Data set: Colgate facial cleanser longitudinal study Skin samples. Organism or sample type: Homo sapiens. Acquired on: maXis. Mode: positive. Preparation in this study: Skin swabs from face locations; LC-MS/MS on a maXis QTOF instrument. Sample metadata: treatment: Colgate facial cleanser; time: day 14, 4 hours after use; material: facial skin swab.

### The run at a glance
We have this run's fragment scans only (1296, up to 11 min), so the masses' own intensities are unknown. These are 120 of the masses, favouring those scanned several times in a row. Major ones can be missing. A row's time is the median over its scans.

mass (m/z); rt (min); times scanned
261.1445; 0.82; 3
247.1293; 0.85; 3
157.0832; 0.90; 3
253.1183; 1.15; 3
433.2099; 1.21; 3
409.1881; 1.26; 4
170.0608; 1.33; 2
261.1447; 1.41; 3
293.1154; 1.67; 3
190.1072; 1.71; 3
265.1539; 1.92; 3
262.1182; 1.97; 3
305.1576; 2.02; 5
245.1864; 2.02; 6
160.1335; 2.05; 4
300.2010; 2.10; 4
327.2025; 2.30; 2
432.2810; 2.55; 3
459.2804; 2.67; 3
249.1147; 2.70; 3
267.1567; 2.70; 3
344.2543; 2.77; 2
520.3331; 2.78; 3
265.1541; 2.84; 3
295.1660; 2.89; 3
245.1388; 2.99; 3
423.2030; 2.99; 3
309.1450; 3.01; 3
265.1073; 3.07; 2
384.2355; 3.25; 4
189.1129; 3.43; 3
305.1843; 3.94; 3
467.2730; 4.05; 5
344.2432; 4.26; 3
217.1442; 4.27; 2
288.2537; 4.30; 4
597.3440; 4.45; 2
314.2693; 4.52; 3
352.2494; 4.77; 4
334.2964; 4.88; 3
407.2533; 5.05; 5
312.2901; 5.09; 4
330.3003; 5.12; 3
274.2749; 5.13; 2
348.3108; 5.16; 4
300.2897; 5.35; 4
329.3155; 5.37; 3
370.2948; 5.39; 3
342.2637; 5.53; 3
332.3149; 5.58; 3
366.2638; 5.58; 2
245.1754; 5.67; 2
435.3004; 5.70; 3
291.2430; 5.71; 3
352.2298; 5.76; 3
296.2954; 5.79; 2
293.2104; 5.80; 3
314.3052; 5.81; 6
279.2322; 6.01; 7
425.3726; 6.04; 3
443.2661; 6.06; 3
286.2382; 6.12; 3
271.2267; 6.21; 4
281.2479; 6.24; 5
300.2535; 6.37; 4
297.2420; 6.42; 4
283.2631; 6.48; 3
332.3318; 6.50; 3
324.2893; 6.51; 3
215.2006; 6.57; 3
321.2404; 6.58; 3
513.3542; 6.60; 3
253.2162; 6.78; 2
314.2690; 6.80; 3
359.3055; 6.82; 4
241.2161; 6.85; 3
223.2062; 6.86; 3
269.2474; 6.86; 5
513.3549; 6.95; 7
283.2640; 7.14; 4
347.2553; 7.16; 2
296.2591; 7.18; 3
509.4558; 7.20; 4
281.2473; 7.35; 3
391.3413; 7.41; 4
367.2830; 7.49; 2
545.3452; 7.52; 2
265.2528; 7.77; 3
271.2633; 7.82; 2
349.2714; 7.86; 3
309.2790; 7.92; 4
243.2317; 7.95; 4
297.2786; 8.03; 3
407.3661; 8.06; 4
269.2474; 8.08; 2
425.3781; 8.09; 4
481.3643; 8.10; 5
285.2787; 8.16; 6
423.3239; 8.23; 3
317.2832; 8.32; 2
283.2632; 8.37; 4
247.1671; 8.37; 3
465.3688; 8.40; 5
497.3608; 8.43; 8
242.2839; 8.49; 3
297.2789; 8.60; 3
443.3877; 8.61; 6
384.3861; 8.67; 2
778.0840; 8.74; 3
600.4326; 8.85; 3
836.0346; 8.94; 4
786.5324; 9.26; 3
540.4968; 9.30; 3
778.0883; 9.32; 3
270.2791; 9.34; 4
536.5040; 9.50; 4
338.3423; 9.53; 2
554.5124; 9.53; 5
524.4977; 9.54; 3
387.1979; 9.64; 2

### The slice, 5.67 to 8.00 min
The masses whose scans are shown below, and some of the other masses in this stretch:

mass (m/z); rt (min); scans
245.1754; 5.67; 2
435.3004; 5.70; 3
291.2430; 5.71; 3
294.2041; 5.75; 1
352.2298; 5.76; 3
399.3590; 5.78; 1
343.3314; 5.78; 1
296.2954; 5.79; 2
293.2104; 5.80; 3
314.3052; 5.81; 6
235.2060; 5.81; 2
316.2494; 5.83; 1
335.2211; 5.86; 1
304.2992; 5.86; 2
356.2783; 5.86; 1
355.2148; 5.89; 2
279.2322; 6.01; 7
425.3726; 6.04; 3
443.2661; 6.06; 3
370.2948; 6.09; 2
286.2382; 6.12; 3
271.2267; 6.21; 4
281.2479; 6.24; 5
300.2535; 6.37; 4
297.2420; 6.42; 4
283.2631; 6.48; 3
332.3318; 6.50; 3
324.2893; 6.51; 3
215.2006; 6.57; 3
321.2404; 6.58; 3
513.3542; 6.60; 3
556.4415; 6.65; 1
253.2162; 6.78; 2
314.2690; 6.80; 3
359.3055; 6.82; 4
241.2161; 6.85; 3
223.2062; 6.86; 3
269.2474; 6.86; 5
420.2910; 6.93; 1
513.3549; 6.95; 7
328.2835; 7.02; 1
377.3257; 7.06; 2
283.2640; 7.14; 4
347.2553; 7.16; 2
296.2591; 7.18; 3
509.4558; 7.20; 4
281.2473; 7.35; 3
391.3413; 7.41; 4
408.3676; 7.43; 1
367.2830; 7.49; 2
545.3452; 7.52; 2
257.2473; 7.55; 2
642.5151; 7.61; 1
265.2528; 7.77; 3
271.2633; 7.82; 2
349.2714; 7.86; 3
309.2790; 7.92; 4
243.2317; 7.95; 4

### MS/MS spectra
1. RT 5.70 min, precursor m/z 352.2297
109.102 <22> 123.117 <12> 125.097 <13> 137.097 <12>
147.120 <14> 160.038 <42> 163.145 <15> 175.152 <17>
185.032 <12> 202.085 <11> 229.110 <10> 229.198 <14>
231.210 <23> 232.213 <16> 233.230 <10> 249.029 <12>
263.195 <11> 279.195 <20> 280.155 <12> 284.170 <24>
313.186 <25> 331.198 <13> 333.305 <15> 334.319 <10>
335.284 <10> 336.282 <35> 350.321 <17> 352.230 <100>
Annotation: Low-mass fragments fit 125.097 C8H13O+, 123.117 C9H15+, 109.102 C8H13+.

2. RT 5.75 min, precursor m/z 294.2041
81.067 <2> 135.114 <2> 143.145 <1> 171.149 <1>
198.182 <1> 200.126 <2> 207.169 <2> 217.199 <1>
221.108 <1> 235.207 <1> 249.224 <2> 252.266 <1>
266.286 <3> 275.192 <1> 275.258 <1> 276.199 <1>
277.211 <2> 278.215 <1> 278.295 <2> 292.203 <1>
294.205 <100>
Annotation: Composition C15H29NNaO3+; not identified further. This scan alone may not settle the call.

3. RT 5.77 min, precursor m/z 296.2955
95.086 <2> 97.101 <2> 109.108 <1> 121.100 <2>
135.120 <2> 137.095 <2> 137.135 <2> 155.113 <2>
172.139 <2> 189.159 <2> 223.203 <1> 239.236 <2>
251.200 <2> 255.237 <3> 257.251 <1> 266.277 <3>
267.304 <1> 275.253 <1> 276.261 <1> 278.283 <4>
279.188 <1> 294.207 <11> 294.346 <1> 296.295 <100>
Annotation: Tentative composition C19H38NO+. This scan alone may not settle the call.

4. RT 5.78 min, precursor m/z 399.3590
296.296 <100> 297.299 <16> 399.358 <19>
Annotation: [M+H]+ of C23H46N2O3; probably pendecamaine, CCCCCCCCCCCCCCCC(=O)NCCC[N+](C)(C)CC(=O)[O-] or a near isomer. Likely class: Carboxylic acids and derivatives.
Fragment ions: 296.296 C19H38NO+ (loss of C4H9NO2) | 399.358 precursor

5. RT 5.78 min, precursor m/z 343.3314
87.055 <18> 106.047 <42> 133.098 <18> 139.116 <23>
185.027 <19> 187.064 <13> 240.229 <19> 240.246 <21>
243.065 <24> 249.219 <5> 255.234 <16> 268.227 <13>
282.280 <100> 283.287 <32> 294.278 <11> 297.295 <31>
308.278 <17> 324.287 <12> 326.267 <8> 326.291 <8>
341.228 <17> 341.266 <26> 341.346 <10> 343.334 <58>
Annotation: Tentative composition C20H43N2O2+.

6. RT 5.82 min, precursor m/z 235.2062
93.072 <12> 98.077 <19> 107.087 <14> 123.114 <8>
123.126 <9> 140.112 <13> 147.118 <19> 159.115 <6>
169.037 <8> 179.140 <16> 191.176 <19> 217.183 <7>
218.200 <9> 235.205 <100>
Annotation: Composition C16H27O+; not identified further. This scan alone may not settle the call.

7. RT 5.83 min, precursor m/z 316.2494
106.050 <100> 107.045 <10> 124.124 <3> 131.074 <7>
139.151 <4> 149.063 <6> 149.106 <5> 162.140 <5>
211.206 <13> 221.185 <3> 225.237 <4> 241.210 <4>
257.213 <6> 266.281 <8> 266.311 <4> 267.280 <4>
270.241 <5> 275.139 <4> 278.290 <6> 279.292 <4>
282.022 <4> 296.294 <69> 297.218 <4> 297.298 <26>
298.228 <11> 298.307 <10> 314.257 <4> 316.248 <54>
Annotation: Composition C17H34NO4+; not identified further. This scan alone may not settle the call.
Fragment ions: 106.050 C3H8NO3+ | 211.206 C14H27O+ (loss of C3H7NO3) | 257.213 C15H29O3+ (loss of C2H5NO) | 270.241 C16H32NO2+ (loss of CH2O2) | 316.248 precursor

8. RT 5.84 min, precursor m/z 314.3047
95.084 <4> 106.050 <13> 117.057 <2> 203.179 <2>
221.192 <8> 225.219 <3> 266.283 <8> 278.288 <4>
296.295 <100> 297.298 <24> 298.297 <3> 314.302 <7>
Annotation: Composition C19H40NO2+; not identified further. This scan alone may not settle the call.
Fragment ions: 266.283 C18H36N+ (loss of CH4O2) | 296.295 C19H38NO+ (loss of H2O) | 314.302 precursor

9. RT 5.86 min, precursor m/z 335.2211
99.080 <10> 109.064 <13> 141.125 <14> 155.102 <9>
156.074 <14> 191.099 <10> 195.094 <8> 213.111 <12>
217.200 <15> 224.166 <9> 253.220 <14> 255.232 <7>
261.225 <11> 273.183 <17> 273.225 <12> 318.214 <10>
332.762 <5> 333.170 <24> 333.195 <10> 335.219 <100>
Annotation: Tentative composition C20H31O4+. This scan alone may not settle the call.

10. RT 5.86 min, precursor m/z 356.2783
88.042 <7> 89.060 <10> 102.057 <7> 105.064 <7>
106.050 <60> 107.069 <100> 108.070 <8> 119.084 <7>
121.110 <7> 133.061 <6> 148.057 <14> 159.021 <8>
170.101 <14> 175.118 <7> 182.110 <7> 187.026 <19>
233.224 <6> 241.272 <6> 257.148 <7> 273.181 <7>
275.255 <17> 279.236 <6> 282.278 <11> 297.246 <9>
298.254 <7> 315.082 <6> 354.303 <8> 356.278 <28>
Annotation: Tentative composition C20H38NO4+.
Fragment ions: 106.050 C3H8NO3+ | 107.069 C4H11O3+ | 282.278 C18H36NO+ (loss of C2H2O3) | 356.278 precursor

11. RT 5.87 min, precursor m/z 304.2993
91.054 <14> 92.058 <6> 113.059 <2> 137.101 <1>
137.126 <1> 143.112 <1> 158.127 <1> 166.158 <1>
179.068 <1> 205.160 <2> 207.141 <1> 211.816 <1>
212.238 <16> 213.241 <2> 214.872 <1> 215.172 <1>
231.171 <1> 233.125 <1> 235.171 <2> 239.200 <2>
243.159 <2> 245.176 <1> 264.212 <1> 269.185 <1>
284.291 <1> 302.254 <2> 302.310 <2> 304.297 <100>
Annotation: [M]+ of C21H38N; probably Benzododecinium, CCCCCCCCCCCC[N+](C)(C)Cc1ccccc1 or a near isomer. Likely class: Benzene and substituted derivatives. This scan alone may not settle the call.
Ranked candidates for C21H38N [M]+: Benzododecinium, CCCCCCCCCCCC[N+](C)(C)Cc1ccccc1: 39% | other: 61%
Fragment ions: 91.054 C7H7+ | 166.158 C11H20N+ (loss of C10H18) | 212.238 C14H30N+ (loss of C7H8) | 304.297 precursor

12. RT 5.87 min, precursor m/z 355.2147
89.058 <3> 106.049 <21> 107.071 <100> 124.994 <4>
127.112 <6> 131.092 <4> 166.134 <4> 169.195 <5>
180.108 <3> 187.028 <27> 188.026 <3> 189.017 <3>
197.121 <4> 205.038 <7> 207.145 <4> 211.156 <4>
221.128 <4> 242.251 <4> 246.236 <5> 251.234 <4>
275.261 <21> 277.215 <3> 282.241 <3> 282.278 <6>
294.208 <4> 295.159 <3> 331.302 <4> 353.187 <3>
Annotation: Tentative composition C16H35O6S+.
Ranked candidates for C16H34O6S [M+H]+: 2-(2-dodecoxyethoxy)ethyl hydrogen sulfate, CCCCCCCCCCCCOCCOCCOS(=O)(=O)O: 38% | dodecyl 2-(2-hydroxyethoxy)ethyl sulfate, CCCCCCCCCCCCOS(=O)(=O)OCCOCCO: 13% | other: 49%
Fragment ions: 107.071 C4H11O3+ | 127.112 C8H15O+ | 169.195 C12H25+ (loss of C4H10O6S)

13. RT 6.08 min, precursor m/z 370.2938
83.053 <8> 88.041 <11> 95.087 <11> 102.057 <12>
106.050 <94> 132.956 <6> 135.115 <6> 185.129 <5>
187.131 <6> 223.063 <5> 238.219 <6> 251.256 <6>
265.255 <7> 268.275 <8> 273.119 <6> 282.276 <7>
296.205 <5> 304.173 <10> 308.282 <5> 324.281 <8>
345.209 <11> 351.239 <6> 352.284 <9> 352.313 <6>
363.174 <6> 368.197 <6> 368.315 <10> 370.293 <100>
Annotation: Composition C21H40NO4+; not identified further.
Fragment ions: 95.087 C7H11+ | 106.050 C3H8NO3+ | 187.131 C10H19O3+ (loss of C11H21NO) | 352.284 C21H38NO3+ (loss of H2O) | 370.293 precursor

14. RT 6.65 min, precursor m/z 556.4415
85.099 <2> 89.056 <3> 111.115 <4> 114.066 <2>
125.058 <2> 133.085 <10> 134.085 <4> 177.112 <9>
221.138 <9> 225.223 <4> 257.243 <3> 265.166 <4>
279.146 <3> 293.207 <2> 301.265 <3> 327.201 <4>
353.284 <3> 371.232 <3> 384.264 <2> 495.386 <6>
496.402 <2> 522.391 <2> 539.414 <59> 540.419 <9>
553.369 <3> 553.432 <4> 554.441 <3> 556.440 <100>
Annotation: Likely formula C28H58O9 ([M+NH4]+, ion C28H62NO9+). Likely class: Organooxygen compounds.
Ranked candidates for C28H58O9 [M+NH4]+: Octaethylene glycol monododecyl ether, CCCCCCCCCCCCOCCOCCOCCOCCOCCOCCOCCOCCO: 46% | other: 54%
Fragment ions: 111.115 C8H15+ | 133.085 C6H13O3+ | 177.112 C8H17O4+ | 221.138 C10H21O5+ | 225.223 C15H29O+ | 265.166 C12H25O6+ | 327.201 C14H31O8+ | 495.386 C26H55O8+ (loss of C2H7NO) | 539.414 C28H59O9+ (loss of NH3) | 556.440 precursor

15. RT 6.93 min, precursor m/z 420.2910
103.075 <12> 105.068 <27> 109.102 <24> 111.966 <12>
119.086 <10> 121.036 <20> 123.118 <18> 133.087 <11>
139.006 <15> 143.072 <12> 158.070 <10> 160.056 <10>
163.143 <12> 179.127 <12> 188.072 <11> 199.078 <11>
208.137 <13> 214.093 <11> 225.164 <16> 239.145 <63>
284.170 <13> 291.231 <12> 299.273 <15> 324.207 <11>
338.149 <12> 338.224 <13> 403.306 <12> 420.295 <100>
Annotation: Low-mass fragments fit 163.143 C7H19N2O2+, 119.086 C9H11+, 109.102 C8H13+.

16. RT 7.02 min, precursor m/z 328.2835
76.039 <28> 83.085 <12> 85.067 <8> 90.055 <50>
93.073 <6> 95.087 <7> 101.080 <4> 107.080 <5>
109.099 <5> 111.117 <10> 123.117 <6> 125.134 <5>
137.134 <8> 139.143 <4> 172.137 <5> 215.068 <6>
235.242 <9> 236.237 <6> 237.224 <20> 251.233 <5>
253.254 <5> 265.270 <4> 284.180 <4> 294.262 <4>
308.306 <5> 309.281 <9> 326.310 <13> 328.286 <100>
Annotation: Composition C19H38NO3+; not identified further. Likely class: Carboxylic acids and derivatives.
Ranked candidates for C19H37NO3 [M+H]+: 2-[hexadecanoyl(methyl)amino]acetic acid, CCCCCCCCCCCCCCCC(=O)N(C)CC(=O)O: 15% | Ala-C16:0, CCCCCCCCCCCCCCCC(=O)NC(C)C(=O)O: 12% | Margaroylglycine, CCCCCCCCCCCCCCCCC(=O)NCC(=O)O: 4% | other: 69%
Fragment ions: 76.039 C2H6NO2+ | 83.085 C6H11+ | 90.055 C3H8NO2+ | 111.117 C8H15+ | 123.117 C9H15+ | 235.242 C17H31+ (loss of C2H7NO3) | 236.237 C16H30N+ (loss of C3H8O3) | 253.254 C17H33O+ (loss of C2H5NO2) | 328.286 precursor

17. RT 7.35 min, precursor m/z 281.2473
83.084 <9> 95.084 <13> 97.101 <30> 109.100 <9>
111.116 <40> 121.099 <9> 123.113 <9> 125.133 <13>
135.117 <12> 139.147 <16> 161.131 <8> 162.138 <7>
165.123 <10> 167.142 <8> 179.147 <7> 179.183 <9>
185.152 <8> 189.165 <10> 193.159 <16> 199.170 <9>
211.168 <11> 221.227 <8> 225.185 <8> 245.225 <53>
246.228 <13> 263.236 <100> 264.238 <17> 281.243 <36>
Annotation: Composition C18H33O2+; not identified further. Likely class: Fatty Acyls.
Fragment ions: 95.084 C7H11+ (loss of C11H22O2) | 97.101 C7H13+ (loss of C11H20O2) | 111.116 C8H15+ (loss of C10H18O2) | 125.133 C9H17+ (loss of C9H16O2) | 135.117 C10H15+ (loss of C8H18O2) | 139.147 C10H19+ (loss of C8H14O2) | 167.142 C11H19O+ (loss of C7H14O) | 185.152 C11H21O2+ (loss of C7H12) | 193.159 C13H21O+ (loss of C5H12O) | 199.170 C12H23O2+ (loss of C6H10) | 211.168 C13H23O2+ (loss of C5H10) | 221.227 C16H29+ (loss of C2H4O2) | 225.185 C14H25O2+ (loss of C4H8) | 245.225 C18H29+ (loss of 2 H2O) | 263.236 C18H31O+ (loss of H2O)

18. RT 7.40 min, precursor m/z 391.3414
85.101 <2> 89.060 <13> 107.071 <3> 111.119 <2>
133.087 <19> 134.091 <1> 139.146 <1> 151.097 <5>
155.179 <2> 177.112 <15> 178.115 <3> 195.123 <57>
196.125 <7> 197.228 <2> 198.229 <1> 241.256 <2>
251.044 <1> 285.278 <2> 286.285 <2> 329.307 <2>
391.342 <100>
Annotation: Likely formula C22H46O5 ([M+H]+, ion C22H47O5+). Likely class: Organooxygen compounds.
Ranked candidates for C22H46O5 [M+H]+: 2-[2-[2-(2-tetradecoxyethoxy)ethoxy]ethoxy]ethanol, CCCCCCCCCCCCCCOCCOCCOCCOCCO: 48% | other: 52%
Fragment ions: 107.071 C4H11O3+ | 151.097 C6H15O4+ | 195.123 C8H19O5+ (loss of C14H28) | 391.342 precursor

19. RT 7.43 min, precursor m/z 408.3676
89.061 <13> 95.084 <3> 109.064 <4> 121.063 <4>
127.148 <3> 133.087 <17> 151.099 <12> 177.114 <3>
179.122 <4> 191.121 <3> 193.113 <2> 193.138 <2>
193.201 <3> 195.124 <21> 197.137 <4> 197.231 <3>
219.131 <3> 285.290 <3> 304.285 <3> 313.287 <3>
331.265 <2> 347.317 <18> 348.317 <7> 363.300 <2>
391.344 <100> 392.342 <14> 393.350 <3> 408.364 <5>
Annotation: Comes out with scan 18, and together they fit one molecule, C22H46O5, as [M+H]+ there and [M+NH4]+ here. [M+NH4]+ of C22H46O5; a weak lead is 2-[2-[2-(2-tetradecoxyethoxy)ethoxy]ethoxy]ethanol, CCCCCCCCCCCCCCOCCOCCOCCOCCO or something close to it. Likely class: Organooxygen compounds.
Fragment ions: 109.064 C7H9O+ | 195.124 C8H19O5+ | 347.317 C20H43O4+ (loss of C2H7NO) | 391.344 C22H47O5+ (loss of NH3) | 408.364 precursor

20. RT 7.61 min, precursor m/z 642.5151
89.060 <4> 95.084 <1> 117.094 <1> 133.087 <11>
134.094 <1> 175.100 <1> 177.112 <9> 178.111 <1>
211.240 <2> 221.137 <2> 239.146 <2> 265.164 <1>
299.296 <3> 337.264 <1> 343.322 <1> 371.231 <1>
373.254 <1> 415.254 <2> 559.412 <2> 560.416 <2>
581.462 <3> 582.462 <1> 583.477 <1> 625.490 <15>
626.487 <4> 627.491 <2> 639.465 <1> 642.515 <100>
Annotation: Composition C33H72NO10+; not identified further. Likely class: Organooxygen compounds.
Fragment ions: 89.060 C4H9O2+ | 133.087 C6H13O3+ | 177.112 C8H17O4+ | 211.240 C15H31+ | 221.137 C10H21O5+ | 265.164 C12H25O6+ | 299.296 C19H39O2+ | 343.322 C21H43O3+ | 415.254 C18H39O10+ | 581.462 C31H65O9+ (loss of C2H7NO) | 625.490 C33H69O10+ (loss of NH3) | 626.487 C32H68NO10+ (loss of CH4) | 642.515 precursor

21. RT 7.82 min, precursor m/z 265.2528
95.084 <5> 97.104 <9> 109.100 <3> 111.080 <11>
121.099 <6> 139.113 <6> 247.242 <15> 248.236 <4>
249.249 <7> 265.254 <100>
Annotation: Composition C18H33O+; not identified further.
Fragment ions: 95.084 C7H11+ (loss of C11H22O) | 109.100 C8H13+ (loss of C10H20O) | 111.080 C7H11O+ (loss of C11H22) | 139.113 C9H15O+ (loss of C9H18) | 247.242 C18H31+ (loss of H2O) | 265.254 precursor

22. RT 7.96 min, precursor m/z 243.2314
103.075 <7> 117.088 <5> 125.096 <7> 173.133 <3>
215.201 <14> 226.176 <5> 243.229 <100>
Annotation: Likely formula C15H30O2 ([M+H]+, ion C15H31O2+). Likely class: Fatty Acyls.
Ranked candidates for C15H30O2 [M+H]+: Methyl tetradecanoate, CCCCCCCCCCCCCC(=O)OC: 49% | Ethyl tridecanoate, CCCCCCCCCCCCC(=O)OCC: 21% | other: 30%
Fragment ions: 103.075 C5H11O2+ (loss of C10H20) | 125.096 C8H13O+ | 215.201 C13H27O2+ (loss of C2H4) | 243.229 precursor

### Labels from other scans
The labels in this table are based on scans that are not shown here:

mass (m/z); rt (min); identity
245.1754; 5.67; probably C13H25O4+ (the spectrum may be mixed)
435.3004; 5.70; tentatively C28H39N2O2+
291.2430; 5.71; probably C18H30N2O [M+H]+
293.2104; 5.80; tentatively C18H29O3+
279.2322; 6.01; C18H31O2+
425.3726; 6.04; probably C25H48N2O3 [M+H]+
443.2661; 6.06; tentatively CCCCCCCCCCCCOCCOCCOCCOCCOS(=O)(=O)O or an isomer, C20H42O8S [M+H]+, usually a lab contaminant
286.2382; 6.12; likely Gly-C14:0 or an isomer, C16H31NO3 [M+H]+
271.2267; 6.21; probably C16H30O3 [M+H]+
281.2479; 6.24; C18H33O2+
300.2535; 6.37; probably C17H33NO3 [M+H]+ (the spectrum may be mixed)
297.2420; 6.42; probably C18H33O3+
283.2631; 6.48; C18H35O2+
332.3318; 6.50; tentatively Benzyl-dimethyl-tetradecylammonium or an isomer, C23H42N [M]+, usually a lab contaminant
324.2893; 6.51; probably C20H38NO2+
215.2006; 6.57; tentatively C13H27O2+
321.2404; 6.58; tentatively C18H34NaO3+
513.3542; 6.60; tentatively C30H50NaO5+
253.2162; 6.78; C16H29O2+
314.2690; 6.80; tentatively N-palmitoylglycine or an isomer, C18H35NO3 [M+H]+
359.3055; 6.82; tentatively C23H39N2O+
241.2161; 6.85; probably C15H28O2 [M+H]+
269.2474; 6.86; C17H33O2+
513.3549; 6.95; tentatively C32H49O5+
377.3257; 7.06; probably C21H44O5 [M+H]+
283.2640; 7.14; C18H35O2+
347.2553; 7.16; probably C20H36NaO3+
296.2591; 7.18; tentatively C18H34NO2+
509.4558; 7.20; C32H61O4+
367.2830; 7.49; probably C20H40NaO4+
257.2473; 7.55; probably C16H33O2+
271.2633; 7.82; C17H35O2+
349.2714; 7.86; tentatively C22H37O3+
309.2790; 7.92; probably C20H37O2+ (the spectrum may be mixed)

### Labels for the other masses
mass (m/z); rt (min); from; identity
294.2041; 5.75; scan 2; probably C15H29NNaO3+
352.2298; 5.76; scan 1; not assigned
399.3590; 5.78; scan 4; likely pendecamaine or an isomer, C23H46N2O3 [M+H]+, usually a lab contaminant
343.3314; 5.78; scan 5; tentatively C20H43N2O2+
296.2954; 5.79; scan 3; tentatively C19H38NO+
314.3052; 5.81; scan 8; probably C19H40NO2+
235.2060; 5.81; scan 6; probably C16H27O+
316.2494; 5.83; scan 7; probably C17H34NO4+
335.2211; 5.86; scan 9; tentatively C20H31O4+
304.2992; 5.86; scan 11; likely Benzododecinium or an isomer, C21H38N [M]+, usually a lab contaminant
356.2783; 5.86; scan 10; tentatively C20H38NO4+
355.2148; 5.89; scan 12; tentatively C16H35O6S+
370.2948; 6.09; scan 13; C21H40NO4+
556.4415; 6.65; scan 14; probably C28H58O9 [M+NH4]+
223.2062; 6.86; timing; probably [M+H-H2O]+ of the molecule that gives 241.2161 (C15H28O2)
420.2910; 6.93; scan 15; not assigned
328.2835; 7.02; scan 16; C19H38NO3+
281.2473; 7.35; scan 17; C18H33O2+
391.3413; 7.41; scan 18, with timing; probably [M+H]+ of the molecule that gives 408.3676 (C22H46O5), usually a lab contaminant
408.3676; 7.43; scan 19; tentatively 2-[2-[2-(2-tetradecoxyethoxy)ethoxy]ethoxy]ethanol or an isomer, C22H46O5 [M+NH4]+, usually a lab contaminant
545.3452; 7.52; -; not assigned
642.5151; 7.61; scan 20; C33H72NO10+
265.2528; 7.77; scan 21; C18H33O+
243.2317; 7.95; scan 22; probably C15H30O2 [M+H]+

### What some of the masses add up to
- At 6.85 min, 2 masses probably come from one molecule, C15H28O2: 241.2161 [M+H]+ and 223.2062 [M+H-H2O]+.
- At 7.43 min, 2 masses probably come from one molecule, tentatively 2-[2-[2-(2-tetradecoxyethoxy)ethoxy]ethoxy]ethanol or an isomer (C22H46O5), usually a lab contaminant: 408.3676 [M+NH4]+ and 391.3413 [M+H]+.